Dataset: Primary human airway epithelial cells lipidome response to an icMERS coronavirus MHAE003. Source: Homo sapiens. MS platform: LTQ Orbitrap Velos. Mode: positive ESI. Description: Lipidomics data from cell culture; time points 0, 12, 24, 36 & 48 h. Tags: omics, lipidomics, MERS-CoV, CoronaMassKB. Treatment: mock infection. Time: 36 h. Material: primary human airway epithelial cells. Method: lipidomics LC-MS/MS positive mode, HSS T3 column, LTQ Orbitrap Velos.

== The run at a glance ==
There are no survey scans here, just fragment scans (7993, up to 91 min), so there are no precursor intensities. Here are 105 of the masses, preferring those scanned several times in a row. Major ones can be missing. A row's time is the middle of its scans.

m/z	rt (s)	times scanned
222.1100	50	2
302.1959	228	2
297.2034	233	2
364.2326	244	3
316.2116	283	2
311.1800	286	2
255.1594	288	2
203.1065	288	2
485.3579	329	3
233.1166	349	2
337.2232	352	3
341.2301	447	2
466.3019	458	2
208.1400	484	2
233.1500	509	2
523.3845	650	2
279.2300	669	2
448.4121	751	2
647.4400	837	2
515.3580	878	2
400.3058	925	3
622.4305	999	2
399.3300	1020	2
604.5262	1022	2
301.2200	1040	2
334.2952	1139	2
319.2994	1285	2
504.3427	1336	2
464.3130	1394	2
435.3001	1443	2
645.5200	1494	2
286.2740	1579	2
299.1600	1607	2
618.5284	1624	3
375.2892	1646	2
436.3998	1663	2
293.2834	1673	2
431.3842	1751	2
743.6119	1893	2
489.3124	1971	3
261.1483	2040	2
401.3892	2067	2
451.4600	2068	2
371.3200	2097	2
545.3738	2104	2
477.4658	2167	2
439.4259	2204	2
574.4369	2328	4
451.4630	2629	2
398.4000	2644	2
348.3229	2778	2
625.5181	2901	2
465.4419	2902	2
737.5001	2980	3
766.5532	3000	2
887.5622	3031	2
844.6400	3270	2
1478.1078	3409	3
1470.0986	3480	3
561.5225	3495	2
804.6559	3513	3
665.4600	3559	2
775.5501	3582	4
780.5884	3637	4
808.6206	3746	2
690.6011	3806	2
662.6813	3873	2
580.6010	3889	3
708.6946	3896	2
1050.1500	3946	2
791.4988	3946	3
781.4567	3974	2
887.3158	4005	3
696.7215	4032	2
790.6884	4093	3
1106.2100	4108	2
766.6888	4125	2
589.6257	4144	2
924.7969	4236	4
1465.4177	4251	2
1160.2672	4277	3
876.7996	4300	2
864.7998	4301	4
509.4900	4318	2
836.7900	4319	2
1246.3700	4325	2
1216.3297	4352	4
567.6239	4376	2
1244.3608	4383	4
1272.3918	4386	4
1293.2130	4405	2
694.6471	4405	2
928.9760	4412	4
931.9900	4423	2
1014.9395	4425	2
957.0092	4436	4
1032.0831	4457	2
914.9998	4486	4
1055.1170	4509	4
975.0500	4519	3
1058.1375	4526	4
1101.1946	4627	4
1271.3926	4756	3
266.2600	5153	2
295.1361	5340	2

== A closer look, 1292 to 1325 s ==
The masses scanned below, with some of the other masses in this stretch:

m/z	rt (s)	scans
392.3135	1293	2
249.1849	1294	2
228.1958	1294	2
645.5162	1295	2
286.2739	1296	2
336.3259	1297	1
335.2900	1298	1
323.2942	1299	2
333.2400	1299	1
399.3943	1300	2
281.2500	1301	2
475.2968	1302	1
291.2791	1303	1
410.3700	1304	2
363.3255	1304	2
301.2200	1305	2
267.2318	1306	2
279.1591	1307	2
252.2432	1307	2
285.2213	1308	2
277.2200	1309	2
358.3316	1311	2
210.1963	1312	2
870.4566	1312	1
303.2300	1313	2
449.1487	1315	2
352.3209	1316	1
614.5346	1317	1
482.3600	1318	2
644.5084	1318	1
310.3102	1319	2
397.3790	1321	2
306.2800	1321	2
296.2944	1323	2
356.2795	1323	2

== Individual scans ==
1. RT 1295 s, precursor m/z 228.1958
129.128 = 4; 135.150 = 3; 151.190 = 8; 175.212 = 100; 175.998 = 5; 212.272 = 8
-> Ion formula probably C13H26NO2+. Much of the strong signal is not assigned to this ion.

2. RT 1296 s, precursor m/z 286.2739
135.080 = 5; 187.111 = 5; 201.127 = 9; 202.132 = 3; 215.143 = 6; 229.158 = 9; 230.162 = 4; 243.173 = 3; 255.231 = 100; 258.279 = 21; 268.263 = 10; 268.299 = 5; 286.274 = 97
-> C17H36NO2+; most likely C17H35NO2 as [M+H]+. No structure assigned. Likely class: Fatty Acyls.
Structure candidates for C17H35NO2 [M+H]+, most likely first:
N-(2-hydroxyethyl)-N-methyltetradecanamide, CCCCCCCCCCCCCC(=O)N(C)CCO 0.32
2-(methylamino)ethyl tetradecanoate, CCCCCCCCCCCCCC(=O)OCCNC 0.05
2-aminoethyl pentadecanoate, CCCCCCCCCCCCCCC(=O)OCCN 0.03
something else 0.60
Peak assignments:
255.231: C16H31O2+ (loss of CH5N)
258.279: C16H36NO+ (loss of CO)
268.263: C17H34NO+ (loss of H2O)
286.274: C17H36NO2+ (precursor)

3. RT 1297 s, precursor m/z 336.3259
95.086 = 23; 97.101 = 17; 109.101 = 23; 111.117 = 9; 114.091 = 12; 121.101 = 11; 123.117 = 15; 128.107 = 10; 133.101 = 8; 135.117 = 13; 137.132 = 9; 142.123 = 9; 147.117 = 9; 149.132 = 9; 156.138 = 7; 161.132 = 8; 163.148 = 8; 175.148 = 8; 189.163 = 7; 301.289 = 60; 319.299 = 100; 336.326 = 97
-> The ion is C22H42NO+.
Peak assignments:
95.086: C7H11+
97.101: C7H13+
109.101: C8H13+
111.117: C8H15+
114.091: C6H12NO+
121.101: C9H13+
123.117: C9H15+
128.107: C7H14NO+
133.101: C10H13+
135.117: C10H15+
137.132: C10H17+
142.123: C8H16NO+
147.117: C11H15+
149.132: C11H17+
156.138: C9H18NO+
161.132: C12H17+
163.148: C12H19+
175.148: C13H19+
301.289: C22H37+ (loss of H2O + NH3)
319.299: C22H39O+ (loss of NH3)
336.326: C22H42NO+ (precursor)

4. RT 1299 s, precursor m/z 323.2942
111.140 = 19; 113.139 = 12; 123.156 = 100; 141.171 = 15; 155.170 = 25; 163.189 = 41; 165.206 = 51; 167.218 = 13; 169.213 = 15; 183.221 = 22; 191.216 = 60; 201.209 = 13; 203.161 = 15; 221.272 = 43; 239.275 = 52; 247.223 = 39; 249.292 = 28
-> The ion is C21H39O2+. A better scan would help confirm this. Much of the strong signal is not assigned to this ion.

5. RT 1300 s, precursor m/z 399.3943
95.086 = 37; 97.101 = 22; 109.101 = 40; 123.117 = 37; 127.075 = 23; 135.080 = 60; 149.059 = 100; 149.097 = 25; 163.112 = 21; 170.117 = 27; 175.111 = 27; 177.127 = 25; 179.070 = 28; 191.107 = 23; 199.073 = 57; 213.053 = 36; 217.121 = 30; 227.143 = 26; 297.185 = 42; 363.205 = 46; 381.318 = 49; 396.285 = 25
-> Low-mass fragments fit 149.097 C10H13O+, 123.117 C9H15+, 109.101 C8H13+, 97.101 C7H13+, 95.086 C7H11+.

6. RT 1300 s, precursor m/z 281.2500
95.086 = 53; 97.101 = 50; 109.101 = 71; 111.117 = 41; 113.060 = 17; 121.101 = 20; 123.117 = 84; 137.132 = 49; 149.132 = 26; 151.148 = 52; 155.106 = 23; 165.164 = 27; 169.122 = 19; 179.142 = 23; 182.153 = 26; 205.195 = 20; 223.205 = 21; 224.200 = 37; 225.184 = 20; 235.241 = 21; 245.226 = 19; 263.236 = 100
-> No annotation.

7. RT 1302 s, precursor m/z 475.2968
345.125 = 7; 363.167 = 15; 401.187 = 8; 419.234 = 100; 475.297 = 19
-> Tentatively bis(2,4-ditert-butylphenyl) hydrogen phosphate, CC(C)(C)c1ccc(OP(=O)(O)Oc2ccc(C(C)(C)C)cc2C(C)(C)C)c(C(C)(C)C)c1 (C28H43O4P, [M+H]+).
Structure candidates for C28H43O4P [M+H]+, most likely first:
bis(2,4-ditert-butylphenyl) hydrogen phosphate, CC(C)(C)c1ccc(OP(=O)(O)Oc2ccc(C(C)(C)C)cc2C(C)(C)C)c(C(C)(C)C)c1 0.65
something else 0.35
Peak assignments:
419.234: C24H36O4P+ (loss of C4H8)
475.297: C28H44O4P+ (precursor)

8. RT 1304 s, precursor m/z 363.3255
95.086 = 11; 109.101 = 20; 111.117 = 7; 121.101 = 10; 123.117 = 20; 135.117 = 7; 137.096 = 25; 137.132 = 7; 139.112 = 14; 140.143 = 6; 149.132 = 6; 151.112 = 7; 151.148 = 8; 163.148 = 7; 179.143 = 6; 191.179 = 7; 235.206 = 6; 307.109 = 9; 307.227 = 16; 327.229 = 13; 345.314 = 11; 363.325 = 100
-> Ion formula probably C24H43O2+.
Peak assignments:
95.086: C7H11+
109.101: C8H13+
111.117: C8H15+
121.101: C9H13+
123.117: C9H15+
135.117: C10H15+
137.096: C9H13O+
137.132: C10H17+
139.112: C9H15O+
149.132: C11H17+
151.112: C10H15O+
151.148: C11H19+
163.148: C12H19+
179.143: C12H19O+
191.179: C14H23+
235.206: C16H27O+
345.314: C24H41O+ (loss of H2O)
363.325: C24H43O2+ (precursor)

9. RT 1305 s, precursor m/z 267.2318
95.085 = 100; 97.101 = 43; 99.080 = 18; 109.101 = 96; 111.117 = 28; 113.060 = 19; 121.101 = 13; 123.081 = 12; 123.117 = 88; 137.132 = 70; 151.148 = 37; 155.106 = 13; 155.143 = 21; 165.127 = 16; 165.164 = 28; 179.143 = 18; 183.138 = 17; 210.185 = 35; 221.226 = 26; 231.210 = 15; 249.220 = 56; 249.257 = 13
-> C17H31O2+; most likely C17H30O2 as [M+H]+. No structure assigned.
Structure candidates for C17H30O2 [M+H]+, most likely first:
4-dodecyl-2-methyl-2H-furan-5-one, CCCCCCCCCCCCC1=CC(C)OC1=O 0.22
Capensifuranone, CCCC(C)CC(C)CC(C)C1OC(=O)C(C)=C1C 0.07
2-heptyl-4-hexyl-2H-furan-5-one, CCCCCCCC1C=C(CCCCCC)C(=O)O1 0.06
something else 0.65
Peak assignments:
95.085: C7H11+
97.101: C7H13+
99.080: C6H11O+
109.101: C8H13+
111.117: C8H15+
113.060: C6H9O2+
121.101: C9H13+
123.081: C8H11O+
123.117: C9H15+
137.132: C10H17+
151.148: C11H19+
155.106: C9H15O2+
155.143: C10H19O+
165.127: C11H17O+
165.164: C12H21+
179.143: C12H19O+ (loss of C5H12O)
183.138: C11H19O2+ (loss of C6H12)
221.226: C16H29+ (loss of CH2O2)
231.210: C17H27+ (loss of 2 H2O)
249.220: C17H29O+ (loss of H2O)

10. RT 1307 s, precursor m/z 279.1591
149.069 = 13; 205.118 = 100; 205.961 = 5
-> Ion formula probably C16H23O4+. A better scan would help confirm this. Much of the strong signal is not assigned to this ion.

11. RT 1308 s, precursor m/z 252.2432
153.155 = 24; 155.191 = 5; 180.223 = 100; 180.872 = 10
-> The ion is C15H30N3+. A better scan would help confirm this. Much of the strong signal is not assigned to this ion.

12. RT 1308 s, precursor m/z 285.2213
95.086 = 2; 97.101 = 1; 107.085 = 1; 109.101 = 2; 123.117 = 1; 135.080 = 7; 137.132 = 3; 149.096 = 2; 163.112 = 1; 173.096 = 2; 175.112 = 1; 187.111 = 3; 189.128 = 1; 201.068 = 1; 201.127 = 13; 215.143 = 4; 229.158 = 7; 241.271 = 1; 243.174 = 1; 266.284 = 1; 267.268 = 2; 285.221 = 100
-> The ion is C20H29O+.
Peak assignments:
95.086: C7H11+
97.101: C7H13+
107.085: C8H11+
109.101: C8H13+
123.117: C9H15+
135.080: C9H11O+
137.132: C10H17+
149.096: C10H13O+
163.112: C11H15O+
173.096: C12H13O+
175.112: C12H15O+
187.111: C13H15O+ (loss of C7H14)
189.128: C13H17O+ (loss of C7H12)
201.127: C14H17O+ (loss of C6H12)
215.143: C15H19O+ (loss of C5H10)
229.158: C16H21O+ (loss of C4H8)
243.174: C17H23O+ (loss of C3H6)
285.221: C20H29O+ (precursor)

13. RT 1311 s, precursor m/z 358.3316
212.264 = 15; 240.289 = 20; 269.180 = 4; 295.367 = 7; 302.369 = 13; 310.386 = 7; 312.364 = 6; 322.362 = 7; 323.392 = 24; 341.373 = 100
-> Ion formula probably C21H44NO3+. A better scan would help confirm this. Much of the strong signal is not assigned to this ion.

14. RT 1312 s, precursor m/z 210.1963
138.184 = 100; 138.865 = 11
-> The ion is C12H24N3+. A better scan would help confirm this. Much of the strong signal is not assigned to this ion.

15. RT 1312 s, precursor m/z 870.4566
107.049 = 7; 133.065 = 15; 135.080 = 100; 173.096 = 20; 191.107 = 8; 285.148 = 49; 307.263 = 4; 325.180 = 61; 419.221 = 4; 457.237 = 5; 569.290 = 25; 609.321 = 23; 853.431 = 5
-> C54H64NO9+; most likely C54H60O9 as [M+NH4]+. No structure assigned. Likely class: Benzene and substituted derivatives.
Structure candidates for C54H60O9 [M+NH4]+, most likely first:
CC1(C)c2ccc(cc2)OCC(O)COc2ccc(cc2)C(C)(C)c2ccc(cc2)OCC(O)COc2ccc(cc2)C(C)(C)c2ccc(cc2)OCC(O)COc2ccc1cc2 0.16
CC(C)(c1ccc(O)cc1)c1ccc(OCC(O)COc2ccc(C(C)(C)c3ccc(OCC(O)COc4ccc(C(C)(C)c5ccc(OCC6CO6)cc5)cc4)cc3)cc2)cc1 (in silico) 0.06
C=C(C)c1ccccc1OCC(O)COc1ccc(C(C)(C)c2ccc(OCC(O)COc3ccc(C(C)(C)c4ccc(OCC(O)COc5ccccc5)cc4)cc3)cc2)cc1 (in silico) 0.03
something else 0.75
Peak assignments:
107.049: C7H7O+
133.065: C9H9O+
135.080: C9H11O+
173.096: C12H13O+
191.107: C12H15O2+
285.148: C18H21O3+
307.263: C20H35O2+
325.180: C21H25O3+
419.221: C27H31O4+
457.237: C30H33O4+
569.290: C36H41O6+
609.321: C39H45O6+
853.431: C54H61O9+ (loss of NH3)

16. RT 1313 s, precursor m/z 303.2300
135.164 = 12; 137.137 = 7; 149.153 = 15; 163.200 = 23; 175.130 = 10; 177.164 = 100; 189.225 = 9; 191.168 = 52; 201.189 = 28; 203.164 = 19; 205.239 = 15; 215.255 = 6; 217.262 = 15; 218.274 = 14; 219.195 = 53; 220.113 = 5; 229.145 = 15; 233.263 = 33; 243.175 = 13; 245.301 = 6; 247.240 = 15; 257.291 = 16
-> Ion formula probably C20H31O2+. Much of the strong signal is not assigned to this ion.

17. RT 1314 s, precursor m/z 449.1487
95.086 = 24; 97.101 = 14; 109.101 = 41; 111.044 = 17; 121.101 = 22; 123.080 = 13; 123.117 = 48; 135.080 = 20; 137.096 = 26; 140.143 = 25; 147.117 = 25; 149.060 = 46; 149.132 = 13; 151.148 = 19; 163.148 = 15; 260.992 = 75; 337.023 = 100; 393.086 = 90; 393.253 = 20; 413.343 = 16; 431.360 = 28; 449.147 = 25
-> Ion formula probably C19H31O8P2+. A better scan would help confirm this.
Structure candidates for C19H30O8P2 [M+H]+, most likely first:
CC(C)(C)c1ccc(OP2(=O)OCC3(COP(=O)(O)OC3)CO2)c(C(C)(C)C)c1 0.32
something else 0.68
Peak assignments:
95.086: C7H11+
97.101: C7H13+
109.101: C8H13+
111.044: C6H7O2+
121.101: C9H13+
123.080: C8H11O+
123.117: C9H15+
135.080: C9H11O+
137.096: C9H13O+
147.117: C11H15+
149.060: C9H9O2+
149.132: C11H17+
151.148: C11H19+
163.148: C12H19+
260.992: C5H11O8P2+
337.023: C11H15O8P2+
393.086: C15H23O8P2+ (loss of C4H8)
449.147: C19H31O8P2+ (precursor)

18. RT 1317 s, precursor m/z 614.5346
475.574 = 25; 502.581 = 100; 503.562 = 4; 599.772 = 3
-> Likely inorganic or metal-containing ion. A better scan would help confirm this.

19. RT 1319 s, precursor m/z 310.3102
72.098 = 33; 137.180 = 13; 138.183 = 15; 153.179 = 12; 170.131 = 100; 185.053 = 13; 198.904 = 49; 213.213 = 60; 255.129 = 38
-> Ion formula probably C20H40NO+. Much of the strong signal is not assigned to this ion.

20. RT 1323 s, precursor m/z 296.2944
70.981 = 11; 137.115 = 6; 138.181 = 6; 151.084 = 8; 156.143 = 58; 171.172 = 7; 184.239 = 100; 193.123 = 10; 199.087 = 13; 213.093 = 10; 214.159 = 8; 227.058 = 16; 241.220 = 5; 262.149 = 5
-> The ion is C19H38NO+. A better scan would help confirm this. Much of the strong signal is not assigned to this ion.

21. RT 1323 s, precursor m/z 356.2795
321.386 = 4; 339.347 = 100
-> Ion formula probably C20H38NO4+. A better scan would help confirm this. Much of the strong signal is not assigned to this ion.

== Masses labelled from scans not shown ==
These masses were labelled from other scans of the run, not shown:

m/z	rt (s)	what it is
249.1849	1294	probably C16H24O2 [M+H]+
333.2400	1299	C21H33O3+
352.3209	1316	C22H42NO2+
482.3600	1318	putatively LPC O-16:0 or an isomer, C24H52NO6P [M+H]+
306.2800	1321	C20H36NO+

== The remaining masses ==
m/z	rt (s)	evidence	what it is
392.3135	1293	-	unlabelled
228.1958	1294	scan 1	tentatively C13H26NO2+ (the spectrum may be mixed)
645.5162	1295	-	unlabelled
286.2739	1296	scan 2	probably C17H35NO2 [M+H]+
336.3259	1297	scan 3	C22H42NO+
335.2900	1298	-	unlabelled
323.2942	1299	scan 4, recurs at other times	probably C21H39O2+ (the spectrum may be mixed) (perhaps background, or a peak's tail)
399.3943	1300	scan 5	unlabelled
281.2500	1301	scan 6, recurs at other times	unlabelled (perhaps background, or a peak's tail)
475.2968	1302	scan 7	tentatively bis(2,4-ditert-butylphenyl) hydrogen phosphate, C28H43O4P [M+H]+, usually a lab contaminant
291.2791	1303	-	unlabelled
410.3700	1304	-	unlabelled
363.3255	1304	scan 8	tentatively C24H43O2+
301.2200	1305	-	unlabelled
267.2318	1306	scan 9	probably C17H30O2 [M+H]+
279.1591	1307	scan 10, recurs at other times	tentatively C16H23O4+ (the spectrum may be mixed) (perhaps background, or a peak's tail)
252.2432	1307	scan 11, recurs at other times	probably C15H30N3+ (the spectrum may be mixed) (perhaps background, or a peak's tail)
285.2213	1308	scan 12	C20H29O+
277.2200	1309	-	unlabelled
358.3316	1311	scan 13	tentatively C21H44NO3+ (the spectrum may be mixed)
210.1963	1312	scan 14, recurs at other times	probably C12H24N3+ (the spectrum may be mixed) (perhaps background, or a peak's tail)
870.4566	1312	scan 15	probably C54H60O9 [M+NH4]+
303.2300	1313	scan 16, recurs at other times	tentatively C20H31O2+ (the spectrum may be mixed) (perhaps background, or a peak's tail)
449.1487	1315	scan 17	tentatively C19H31O8P2+
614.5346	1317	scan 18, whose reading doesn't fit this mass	unlabelled
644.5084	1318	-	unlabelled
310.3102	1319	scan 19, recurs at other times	tentatively C20H40NO+ (the spectrum may be mixed) (perhaps background, or a peak's tail)
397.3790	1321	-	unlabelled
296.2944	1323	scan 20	probably C19H38NO+ (the spectrum may be mixed)
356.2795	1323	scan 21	tentatively C20H38NO4+ (the spectrum may be mixed)